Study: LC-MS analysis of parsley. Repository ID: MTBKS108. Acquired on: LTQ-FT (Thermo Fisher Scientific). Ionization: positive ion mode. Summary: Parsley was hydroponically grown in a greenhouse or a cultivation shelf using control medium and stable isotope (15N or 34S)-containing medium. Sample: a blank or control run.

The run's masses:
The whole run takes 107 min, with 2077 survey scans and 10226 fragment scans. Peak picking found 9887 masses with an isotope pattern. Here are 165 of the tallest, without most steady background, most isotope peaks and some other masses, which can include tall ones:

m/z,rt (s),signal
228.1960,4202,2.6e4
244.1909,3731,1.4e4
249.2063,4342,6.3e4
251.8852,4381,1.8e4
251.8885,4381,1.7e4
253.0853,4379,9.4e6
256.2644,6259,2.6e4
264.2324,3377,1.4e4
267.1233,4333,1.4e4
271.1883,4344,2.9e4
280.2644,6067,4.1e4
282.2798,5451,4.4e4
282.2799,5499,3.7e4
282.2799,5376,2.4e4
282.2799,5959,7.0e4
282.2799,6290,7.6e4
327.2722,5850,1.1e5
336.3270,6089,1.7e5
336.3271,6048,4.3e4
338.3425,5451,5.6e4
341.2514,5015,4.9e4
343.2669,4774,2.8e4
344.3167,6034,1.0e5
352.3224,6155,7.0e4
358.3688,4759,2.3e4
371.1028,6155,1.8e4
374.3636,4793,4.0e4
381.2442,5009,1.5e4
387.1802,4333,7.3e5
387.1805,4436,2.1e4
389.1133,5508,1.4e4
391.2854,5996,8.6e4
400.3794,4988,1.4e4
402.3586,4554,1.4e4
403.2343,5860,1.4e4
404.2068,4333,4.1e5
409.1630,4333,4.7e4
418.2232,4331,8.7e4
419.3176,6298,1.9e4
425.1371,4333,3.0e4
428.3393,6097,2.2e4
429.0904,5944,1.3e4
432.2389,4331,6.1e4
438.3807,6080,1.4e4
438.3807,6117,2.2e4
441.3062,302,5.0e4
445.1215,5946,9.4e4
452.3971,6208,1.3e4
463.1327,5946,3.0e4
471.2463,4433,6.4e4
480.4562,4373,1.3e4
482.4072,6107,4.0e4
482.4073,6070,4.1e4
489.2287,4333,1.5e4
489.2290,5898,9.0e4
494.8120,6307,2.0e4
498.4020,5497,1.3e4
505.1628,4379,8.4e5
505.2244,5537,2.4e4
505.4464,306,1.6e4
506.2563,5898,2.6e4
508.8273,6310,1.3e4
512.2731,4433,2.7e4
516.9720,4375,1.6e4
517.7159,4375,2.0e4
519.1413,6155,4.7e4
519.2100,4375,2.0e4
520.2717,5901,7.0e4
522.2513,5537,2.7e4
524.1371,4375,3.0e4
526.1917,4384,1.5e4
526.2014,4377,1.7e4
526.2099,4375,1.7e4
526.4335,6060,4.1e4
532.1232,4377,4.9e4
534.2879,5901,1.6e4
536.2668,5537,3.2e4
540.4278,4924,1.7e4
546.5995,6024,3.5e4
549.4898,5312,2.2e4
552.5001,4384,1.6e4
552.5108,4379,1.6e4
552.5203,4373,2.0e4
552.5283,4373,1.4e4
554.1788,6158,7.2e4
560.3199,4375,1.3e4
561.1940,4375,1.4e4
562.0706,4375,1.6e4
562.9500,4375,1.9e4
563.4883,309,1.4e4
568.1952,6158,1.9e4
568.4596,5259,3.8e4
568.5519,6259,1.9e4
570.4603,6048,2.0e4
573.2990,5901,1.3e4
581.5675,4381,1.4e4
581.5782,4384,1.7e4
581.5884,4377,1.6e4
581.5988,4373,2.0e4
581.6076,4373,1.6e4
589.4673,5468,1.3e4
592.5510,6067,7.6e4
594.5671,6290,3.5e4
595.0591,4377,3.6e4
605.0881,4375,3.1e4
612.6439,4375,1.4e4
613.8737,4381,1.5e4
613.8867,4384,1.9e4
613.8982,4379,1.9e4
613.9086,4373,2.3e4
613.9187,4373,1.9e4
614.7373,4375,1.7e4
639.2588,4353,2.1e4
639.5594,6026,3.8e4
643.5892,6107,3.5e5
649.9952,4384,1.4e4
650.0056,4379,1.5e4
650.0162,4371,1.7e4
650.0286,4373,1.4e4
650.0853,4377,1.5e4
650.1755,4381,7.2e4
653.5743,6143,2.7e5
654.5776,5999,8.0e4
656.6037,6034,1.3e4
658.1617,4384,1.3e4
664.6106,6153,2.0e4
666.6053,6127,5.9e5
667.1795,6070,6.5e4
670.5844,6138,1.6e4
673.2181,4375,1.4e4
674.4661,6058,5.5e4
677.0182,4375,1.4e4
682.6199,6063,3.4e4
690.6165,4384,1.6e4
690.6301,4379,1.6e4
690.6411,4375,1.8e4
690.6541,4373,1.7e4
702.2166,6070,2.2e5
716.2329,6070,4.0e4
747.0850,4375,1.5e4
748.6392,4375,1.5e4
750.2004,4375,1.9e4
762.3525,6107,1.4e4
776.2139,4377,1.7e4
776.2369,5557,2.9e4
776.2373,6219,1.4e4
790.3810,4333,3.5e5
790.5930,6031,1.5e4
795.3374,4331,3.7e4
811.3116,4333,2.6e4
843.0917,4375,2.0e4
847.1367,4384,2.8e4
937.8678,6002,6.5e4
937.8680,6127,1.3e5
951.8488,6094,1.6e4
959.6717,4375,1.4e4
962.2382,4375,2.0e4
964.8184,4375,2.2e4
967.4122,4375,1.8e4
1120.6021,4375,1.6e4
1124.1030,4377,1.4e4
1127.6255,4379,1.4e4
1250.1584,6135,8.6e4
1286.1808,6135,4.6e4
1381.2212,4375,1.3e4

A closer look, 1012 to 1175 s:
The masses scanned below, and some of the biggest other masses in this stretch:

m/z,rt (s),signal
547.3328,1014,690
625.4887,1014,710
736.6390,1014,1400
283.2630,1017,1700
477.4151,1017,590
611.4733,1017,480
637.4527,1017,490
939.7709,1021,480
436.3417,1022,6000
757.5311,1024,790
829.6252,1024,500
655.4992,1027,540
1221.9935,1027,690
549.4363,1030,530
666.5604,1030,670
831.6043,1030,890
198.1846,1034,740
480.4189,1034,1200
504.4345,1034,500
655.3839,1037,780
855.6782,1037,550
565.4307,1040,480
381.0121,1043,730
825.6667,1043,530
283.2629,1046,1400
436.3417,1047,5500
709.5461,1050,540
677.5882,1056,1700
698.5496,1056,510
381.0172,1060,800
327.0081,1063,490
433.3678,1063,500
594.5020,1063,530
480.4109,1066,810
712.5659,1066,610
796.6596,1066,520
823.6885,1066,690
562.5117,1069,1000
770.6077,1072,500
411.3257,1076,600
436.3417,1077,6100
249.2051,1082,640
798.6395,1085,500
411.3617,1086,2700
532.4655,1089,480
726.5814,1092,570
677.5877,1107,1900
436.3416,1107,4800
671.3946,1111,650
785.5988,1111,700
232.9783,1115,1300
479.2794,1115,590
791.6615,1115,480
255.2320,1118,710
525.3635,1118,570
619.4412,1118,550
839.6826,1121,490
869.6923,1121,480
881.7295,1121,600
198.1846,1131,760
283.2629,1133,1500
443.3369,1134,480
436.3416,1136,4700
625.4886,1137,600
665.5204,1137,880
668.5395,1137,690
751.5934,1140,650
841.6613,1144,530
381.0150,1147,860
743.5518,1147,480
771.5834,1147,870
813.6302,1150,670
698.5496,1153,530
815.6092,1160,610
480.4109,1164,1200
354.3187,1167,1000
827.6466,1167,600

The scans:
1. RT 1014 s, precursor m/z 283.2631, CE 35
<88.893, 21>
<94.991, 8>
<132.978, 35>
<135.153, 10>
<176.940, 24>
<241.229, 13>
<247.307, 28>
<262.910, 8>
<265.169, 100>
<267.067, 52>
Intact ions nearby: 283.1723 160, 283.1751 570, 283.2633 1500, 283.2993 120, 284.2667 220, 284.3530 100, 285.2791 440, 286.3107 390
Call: Tentative composition C18H35O2+. Some main peaks are unassigned, so the spectrum may be mixed.

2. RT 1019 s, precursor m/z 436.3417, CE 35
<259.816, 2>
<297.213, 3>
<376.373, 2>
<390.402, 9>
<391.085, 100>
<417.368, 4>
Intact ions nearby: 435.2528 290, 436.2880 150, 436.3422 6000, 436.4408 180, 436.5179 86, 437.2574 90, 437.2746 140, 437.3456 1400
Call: Tentative composition C26H46NO4+. Some main peaks are unassigned, so the spectrum may be mixed.

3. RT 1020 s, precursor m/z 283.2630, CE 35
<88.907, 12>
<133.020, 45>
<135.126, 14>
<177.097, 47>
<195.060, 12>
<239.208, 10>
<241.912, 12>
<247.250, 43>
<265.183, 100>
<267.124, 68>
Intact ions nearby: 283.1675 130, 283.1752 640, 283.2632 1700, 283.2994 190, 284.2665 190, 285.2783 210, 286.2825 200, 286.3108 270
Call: Tentative composition C18H35O2+. Some main peaks are unassigned, so the spectrum may be mixed.

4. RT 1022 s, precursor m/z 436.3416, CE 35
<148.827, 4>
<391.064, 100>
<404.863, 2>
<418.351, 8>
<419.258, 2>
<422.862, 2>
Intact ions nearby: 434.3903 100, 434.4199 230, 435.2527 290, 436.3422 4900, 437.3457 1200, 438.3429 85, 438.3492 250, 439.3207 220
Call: Tentative composition C26H46NO4+. Some main peaks are unassigned, so the spectrum may be mixed.

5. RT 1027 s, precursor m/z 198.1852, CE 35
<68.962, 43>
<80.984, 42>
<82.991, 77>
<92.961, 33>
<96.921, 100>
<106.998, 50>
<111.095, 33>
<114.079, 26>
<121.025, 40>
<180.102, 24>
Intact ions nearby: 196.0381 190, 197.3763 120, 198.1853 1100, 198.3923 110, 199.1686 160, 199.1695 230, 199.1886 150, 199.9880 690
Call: Tentative composition C12H24NO+. Some main peaks are unassigned, so the spectrum may be mixed.

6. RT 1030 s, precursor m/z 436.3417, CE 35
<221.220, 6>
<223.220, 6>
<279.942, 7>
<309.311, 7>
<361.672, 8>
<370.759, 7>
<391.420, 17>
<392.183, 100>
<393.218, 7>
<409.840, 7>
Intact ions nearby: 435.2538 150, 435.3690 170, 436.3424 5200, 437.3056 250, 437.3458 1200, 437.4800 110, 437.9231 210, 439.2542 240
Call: Tentative composition C26H46NO4+. Some main peaks are unassigned, so the spectrum may be mixed.

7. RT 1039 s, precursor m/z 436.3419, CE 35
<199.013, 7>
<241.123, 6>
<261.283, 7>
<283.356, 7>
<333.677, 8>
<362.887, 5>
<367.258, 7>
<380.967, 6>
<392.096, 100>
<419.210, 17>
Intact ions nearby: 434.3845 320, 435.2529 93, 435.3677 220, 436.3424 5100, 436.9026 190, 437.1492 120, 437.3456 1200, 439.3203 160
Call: Tentative composition C26H46NO4+. Some main peaks are unassigned, so the spectrum may be mixed.

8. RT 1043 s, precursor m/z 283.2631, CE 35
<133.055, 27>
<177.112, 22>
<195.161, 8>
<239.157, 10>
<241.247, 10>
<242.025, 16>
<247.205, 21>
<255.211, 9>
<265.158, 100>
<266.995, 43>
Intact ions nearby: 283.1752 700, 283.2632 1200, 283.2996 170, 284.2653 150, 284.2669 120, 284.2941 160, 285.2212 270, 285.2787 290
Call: Tentative composition C18H35O2+. Some main peaks are unassigned, so the spectrum may be mixed.

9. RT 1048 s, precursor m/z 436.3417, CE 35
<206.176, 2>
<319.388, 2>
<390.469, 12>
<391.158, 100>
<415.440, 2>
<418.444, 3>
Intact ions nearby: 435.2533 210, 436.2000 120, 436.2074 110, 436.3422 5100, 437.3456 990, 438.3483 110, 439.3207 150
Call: Tentative composition C26H46NO4+. Some main peaks are unassigned, so the spectrum may be mixed.

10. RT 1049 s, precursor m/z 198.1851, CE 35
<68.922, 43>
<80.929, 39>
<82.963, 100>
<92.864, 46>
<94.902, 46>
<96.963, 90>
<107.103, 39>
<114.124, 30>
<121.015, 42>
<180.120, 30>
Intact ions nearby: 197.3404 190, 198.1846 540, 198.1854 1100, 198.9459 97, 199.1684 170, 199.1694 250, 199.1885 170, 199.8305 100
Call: Tentative composition C12H24NO+. Some main peaks are unassigned, so the spectrum may be mixed.

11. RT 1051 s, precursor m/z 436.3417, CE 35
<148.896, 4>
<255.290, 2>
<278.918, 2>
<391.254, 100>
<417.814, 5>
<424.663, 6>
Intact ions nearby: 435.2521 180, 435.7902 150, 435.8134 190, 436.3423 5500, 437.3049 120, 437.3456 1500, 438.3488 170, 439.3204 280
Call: Tentative composition C26H46NO4+. Some main peaks are unassigned, so the spectrum may be mixed.

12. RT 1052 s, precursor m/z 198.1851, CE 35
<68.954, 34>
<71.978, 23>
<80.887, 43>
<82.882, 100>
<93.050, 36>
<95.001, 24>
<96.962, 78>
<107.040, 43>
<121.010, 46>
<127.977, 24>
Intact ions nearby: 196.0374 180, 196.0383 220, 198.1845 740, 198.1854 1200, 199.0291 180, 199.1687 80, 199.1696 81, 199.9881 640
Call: Tentative composition C12H24NO+. Some main peaks are unassigned, so the spectrum may be mixed.

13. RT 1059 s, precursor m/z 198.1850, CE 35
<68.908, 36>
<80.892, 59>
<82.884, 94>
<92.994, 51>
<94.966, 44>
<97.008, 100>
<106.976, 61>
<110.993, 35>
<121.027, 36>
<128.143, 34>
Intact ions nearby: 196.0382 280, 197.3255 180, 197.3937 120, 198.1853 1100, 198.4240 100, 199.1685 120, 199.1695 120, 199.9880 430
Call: Tentative composition C12H24NO+. Some main peaks are unassigned, so the spectrum may be mixed.

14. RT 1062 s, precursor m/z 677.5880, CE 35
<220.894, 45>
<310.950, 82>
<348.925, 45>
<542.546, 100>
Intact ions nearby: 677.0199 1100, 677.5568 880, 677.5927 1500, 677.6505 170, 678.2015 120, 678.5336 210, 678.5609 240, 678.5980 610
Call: Likely inorganic or metal-containing ion. The spectrum may be mixed.

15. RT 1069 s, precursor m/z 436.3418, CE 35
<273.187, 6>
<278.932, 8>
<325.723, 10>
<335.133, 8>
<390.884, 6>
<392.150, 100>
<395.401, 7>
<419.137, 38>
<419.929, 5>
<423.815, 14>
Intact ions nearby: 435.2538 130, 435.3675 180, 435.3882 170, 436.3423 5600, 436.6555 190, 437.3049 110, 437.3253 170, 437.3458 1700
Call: Tentative composition C26H46NO4+. Some main peaks are unassigned, so the spectrum may be mixed.

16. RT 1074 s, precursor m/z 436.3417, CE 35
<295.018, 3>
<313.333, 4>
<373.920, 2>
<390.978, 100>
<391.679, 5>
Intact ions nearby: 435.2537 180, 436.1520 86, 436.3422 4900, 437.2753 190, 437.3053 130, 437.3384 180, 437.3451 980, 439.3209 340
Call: Tentative composition C26H46NO4+. Some main peaks are unassigned, so the spectrum may be mixed.

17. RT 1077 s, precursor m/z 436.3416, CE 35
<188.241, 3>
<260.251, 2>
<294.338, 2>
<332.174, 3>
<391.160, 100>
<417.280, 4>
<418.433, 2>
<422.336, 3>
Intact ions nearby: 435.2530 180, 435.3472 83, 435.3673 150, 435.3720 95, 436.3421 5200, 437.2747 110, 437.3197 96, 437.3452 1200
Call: Tentative composition C26H46NO4+. Some main peaks are unassigned, so the spectrum may be mixed.

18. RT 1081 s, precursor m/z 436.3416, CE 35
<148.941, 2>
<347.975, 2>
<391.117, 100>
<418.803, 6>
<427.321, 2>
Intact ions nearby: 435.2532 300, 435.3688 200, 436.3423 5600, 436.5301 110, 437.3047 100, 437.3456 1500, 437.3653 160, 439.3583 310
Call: Tentative composition C26H46NO4+. Some main peaks are unassigned, so the spectrum may be mixed.

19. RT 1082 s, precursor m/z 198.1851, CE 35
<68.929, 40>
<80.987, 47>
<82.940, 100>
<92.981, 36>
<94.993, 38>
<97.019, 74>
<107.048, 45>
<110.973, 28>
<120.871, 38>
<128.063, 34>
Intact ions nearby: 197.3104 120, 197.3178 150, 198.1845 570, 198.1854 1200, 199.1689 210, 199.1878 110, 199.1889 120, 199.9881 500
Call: Tentative composition C12H24NO+. Some main peaks are unassigned, so the spectrum may be mixed.

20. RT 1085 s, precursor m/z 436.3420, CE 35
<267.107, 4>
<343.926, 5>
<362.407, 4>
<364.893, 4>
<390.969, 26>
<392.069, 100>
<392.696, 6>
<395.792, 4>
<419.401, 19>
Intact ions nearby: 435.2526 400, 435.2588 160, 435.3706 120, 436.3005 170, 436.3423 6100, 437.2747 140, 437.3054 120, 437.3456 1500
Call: Tentative composition C26H46NO4+. Some main peaks are unassigned, so the spectrum may be mixed.

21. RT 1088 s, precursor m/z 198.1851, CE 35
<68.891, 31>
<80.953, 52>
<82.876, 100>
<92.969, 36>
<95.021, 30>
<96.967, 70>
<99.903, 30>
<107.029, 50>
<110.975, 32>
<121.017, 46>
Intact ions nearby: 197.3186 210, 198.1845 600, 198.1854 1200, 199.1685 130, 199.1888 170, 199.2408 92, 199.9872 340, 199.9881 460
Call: Tentative composition C12H24NO+. Some main peaks are unassigned, so the spectrum may be mixed.

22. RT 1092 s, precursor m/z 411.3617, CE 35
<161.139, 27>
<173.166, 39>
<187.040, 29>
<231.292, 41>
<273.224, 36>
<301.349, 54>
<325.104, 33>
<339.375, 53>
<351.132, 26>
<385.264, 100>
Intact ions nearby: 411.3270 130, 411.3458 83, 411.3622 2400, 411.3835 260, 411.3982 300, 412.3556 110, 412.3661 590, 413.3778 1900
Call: Formula: undetermined. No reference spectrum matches.

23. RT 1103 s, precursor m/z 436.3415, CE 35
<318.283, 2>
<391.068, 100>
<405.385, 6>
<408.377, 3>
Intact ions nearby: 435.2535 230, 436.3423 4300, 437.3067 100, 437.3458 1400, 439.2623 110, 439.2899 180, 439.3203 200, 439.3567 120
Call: Tentative composition C26H46NO4+. Some main peaks are unassigned, so the spectrum may be mixed.

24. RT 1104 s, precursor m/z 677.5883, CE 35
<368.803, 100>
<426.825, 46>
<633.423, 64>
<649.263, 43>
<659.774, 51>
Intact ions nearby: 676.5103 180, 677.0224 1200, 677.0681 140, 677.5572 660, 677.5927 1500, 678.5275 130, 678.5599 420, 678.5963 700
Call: Likely inorganic or metal-containing ion. The spectrum may be mixed.

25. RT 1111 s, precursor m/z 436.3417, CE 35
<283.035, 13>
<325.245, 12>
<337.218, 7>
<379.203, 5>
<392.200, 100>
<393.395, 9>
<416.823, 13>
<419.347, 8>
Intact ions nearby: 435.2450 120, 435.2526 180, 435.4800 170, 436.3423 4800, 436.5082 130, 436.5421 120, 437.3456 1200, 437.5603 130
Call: Tentative composition C26H46NO4+. Some main peaks are unassigned, so the spectrum may be mixed.

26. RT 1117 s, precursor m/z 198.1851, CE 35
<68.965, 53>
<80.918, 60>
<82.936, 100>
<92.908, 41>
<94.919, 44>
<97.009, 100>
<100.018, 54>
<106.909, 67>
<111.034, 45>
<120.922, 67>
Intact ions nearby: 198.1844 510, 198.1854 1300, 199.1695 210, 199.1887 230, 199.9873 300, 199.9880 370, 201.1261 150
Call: Tentative composition C12H24NO+. Some main peaks are unassigned, so the spectrum may be mixed.

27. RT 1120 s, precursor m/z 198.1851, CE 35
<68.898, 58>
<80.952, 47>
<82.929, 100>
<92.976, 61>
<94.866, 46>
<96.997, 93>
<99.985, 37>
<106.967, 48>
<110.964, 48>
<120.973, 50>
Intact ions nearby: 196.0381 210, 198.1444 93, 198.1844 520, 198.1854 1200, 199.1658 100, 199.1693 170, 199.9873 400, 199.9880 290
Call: Tentative composition C12H24NO+. Some main peaks are unassigned, so the spectrum may be mixed.

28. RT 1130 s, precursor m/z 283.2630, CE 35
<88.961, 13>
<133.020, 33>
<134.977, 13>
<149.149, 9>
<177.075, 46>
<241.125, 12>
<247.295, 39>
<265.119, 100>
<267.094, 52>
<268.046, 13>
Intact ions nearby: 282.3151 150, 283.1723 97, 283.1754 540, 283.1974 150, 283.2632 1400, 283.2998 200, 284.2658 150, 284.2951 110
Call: Tentative composition C18H35O2+. Some main peaks are unassigned, so the spectrum may be mixed.

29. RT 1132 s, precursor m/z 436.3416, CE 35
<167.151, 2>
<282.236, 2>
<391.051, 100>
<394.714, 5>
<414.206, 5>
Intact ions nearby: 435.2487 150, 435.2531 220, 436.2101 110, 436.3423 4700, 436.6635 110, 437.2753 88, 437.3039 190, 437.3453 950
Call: Tentative composition C26H46NO4+. Some main peaks are unassigned, so the spectrum may be mixed.

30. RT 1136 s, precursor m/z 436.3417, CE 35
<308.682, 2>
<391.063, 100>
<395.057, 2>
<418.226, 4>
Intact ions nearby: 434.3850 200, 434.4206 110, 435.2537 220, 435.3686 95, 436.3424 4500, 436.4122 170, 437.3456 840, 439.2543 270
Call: Tentative composition C26H46NO4+. Some main peaks are unassigned, so the spectrum may be mixed.

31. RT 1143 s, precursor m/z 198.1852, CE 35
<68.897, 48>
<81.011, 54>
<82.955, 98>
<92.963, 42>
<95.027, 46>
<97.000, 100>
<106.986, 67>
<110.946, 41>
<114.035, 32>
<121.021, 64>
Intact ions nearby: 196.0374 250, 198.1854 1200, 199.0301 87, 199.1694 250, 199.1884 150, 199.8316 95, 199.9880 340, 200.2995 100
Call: Tentative composition C12H24NO+. Some main peaks are unassigned, so the spectrum may be mixed.

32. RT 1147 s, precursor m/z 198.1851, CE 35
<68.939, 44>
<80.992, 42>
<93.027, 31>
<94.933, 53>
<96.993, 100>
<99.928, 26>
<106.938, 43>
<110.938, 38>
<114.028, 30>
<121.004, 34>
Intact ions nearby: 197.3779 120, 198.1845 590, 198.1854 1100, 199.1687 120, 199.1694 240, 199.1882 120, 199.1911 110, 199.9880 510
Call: Tentative composition C12H24NO+. Some main peaks are unassigned, so the spectrum may be mixed.

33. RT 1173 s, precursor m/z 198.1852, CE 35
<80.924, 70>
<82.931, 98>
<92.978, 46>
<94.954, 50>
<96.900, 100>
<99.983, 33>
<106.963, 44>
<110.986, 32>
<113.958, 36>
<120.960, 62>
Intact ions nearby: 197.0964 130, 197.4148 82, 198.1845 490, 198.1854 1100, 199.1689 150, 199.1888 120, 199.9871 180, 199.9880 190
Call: Tentative composition C12H24NO+. Some main peaks are unassigned, so the spectrum may be mixed.

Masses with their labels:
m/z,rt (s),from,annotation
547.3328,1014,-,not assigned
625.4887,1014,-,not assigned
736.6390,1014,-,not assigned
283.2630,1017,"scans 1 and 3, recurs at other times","tentatively C18H35O2+ (the spectrum may be mixed) (perhaps background, or a peak's tail)"
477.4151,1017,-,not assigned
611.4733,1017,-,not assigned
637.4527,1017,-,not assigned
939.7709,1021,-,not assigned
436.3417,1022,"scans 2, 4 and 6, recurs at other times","tentatively C26H46NO4+ (the spectrum may be mixed) (perhaps background, or a peak's tail)"
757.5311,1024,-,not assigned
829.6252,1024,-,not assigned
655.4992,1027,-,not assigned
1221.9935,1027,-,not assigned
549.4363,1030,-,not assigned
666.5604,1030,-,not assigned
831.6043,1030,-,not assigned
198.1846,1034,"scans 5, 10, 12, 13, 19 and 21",tentatively C12H24NO+ (the spectrum may be mixed)
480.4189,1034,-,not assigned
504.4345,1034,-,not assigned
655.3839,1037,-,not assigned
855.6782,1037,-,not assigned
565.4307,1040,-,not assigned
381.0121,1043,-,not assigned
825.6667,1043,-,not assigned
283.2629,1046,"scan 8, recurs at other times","tentatively C18H35O2+ (the spectrum may be mixed) (perhaps background, or a peak's tail)"
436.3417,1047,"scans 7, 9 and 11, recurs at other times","tentatively C26H46NO4+ (the spectrum may be mixed) (perhaps background, or a peak's tail)"
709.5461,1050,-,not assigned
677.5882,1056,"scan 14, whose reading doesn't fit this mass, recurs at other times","not assigned (perhaps background, or a peak's tail)"
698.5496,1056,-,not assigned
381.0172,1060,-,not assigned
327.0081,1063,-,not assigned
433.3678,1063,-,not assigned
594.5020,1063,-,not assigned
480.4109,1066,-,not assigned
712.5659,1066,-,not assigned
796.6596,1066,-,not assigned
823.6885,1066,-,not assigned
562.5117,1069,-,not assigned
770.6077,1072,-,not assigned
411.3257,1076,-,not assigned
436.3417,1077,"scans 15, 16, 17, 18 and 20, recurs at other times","tentatively C26H46NO4+ (the spectrum may be mixed) (perhaps background, or a peak's tail)"
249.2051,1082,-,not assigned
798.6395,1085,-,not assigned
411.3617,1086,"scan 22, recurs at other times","not assigned (perhaps background, or a peak's tail)"
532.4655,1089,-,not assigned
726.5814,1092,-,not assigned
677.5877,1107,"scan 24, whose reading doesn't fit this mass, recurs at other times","not assigned (perhaps background, or a peak's tail)"
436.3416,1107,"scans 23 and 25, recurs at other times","tentatively C26H46NO4+ (the spectrum may be mixed) (perhaps background, or a peak's tail)"
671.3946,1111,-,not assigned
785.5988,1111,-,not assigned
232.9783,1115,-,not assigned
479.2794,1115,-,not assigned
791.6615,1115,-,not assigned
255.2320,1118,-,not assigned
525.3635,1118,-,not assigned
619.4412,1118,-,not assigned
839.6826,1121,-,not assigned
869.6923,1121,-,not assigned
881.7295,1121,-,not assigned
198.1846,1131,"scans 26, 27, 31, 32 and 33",tentatively C12H24NO+ (the spectrum may be mixed)
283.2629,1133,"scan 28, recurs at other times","tentatively C18H35O2+ (the spectrum may be mixed) (perhaps background, or a peak's tail)"
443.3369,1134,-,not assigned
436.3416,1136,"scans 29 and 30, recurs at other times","tentatively C26H46NO4+ (the spectrum may be mixed) (perhaps background, or a peak's tail)"
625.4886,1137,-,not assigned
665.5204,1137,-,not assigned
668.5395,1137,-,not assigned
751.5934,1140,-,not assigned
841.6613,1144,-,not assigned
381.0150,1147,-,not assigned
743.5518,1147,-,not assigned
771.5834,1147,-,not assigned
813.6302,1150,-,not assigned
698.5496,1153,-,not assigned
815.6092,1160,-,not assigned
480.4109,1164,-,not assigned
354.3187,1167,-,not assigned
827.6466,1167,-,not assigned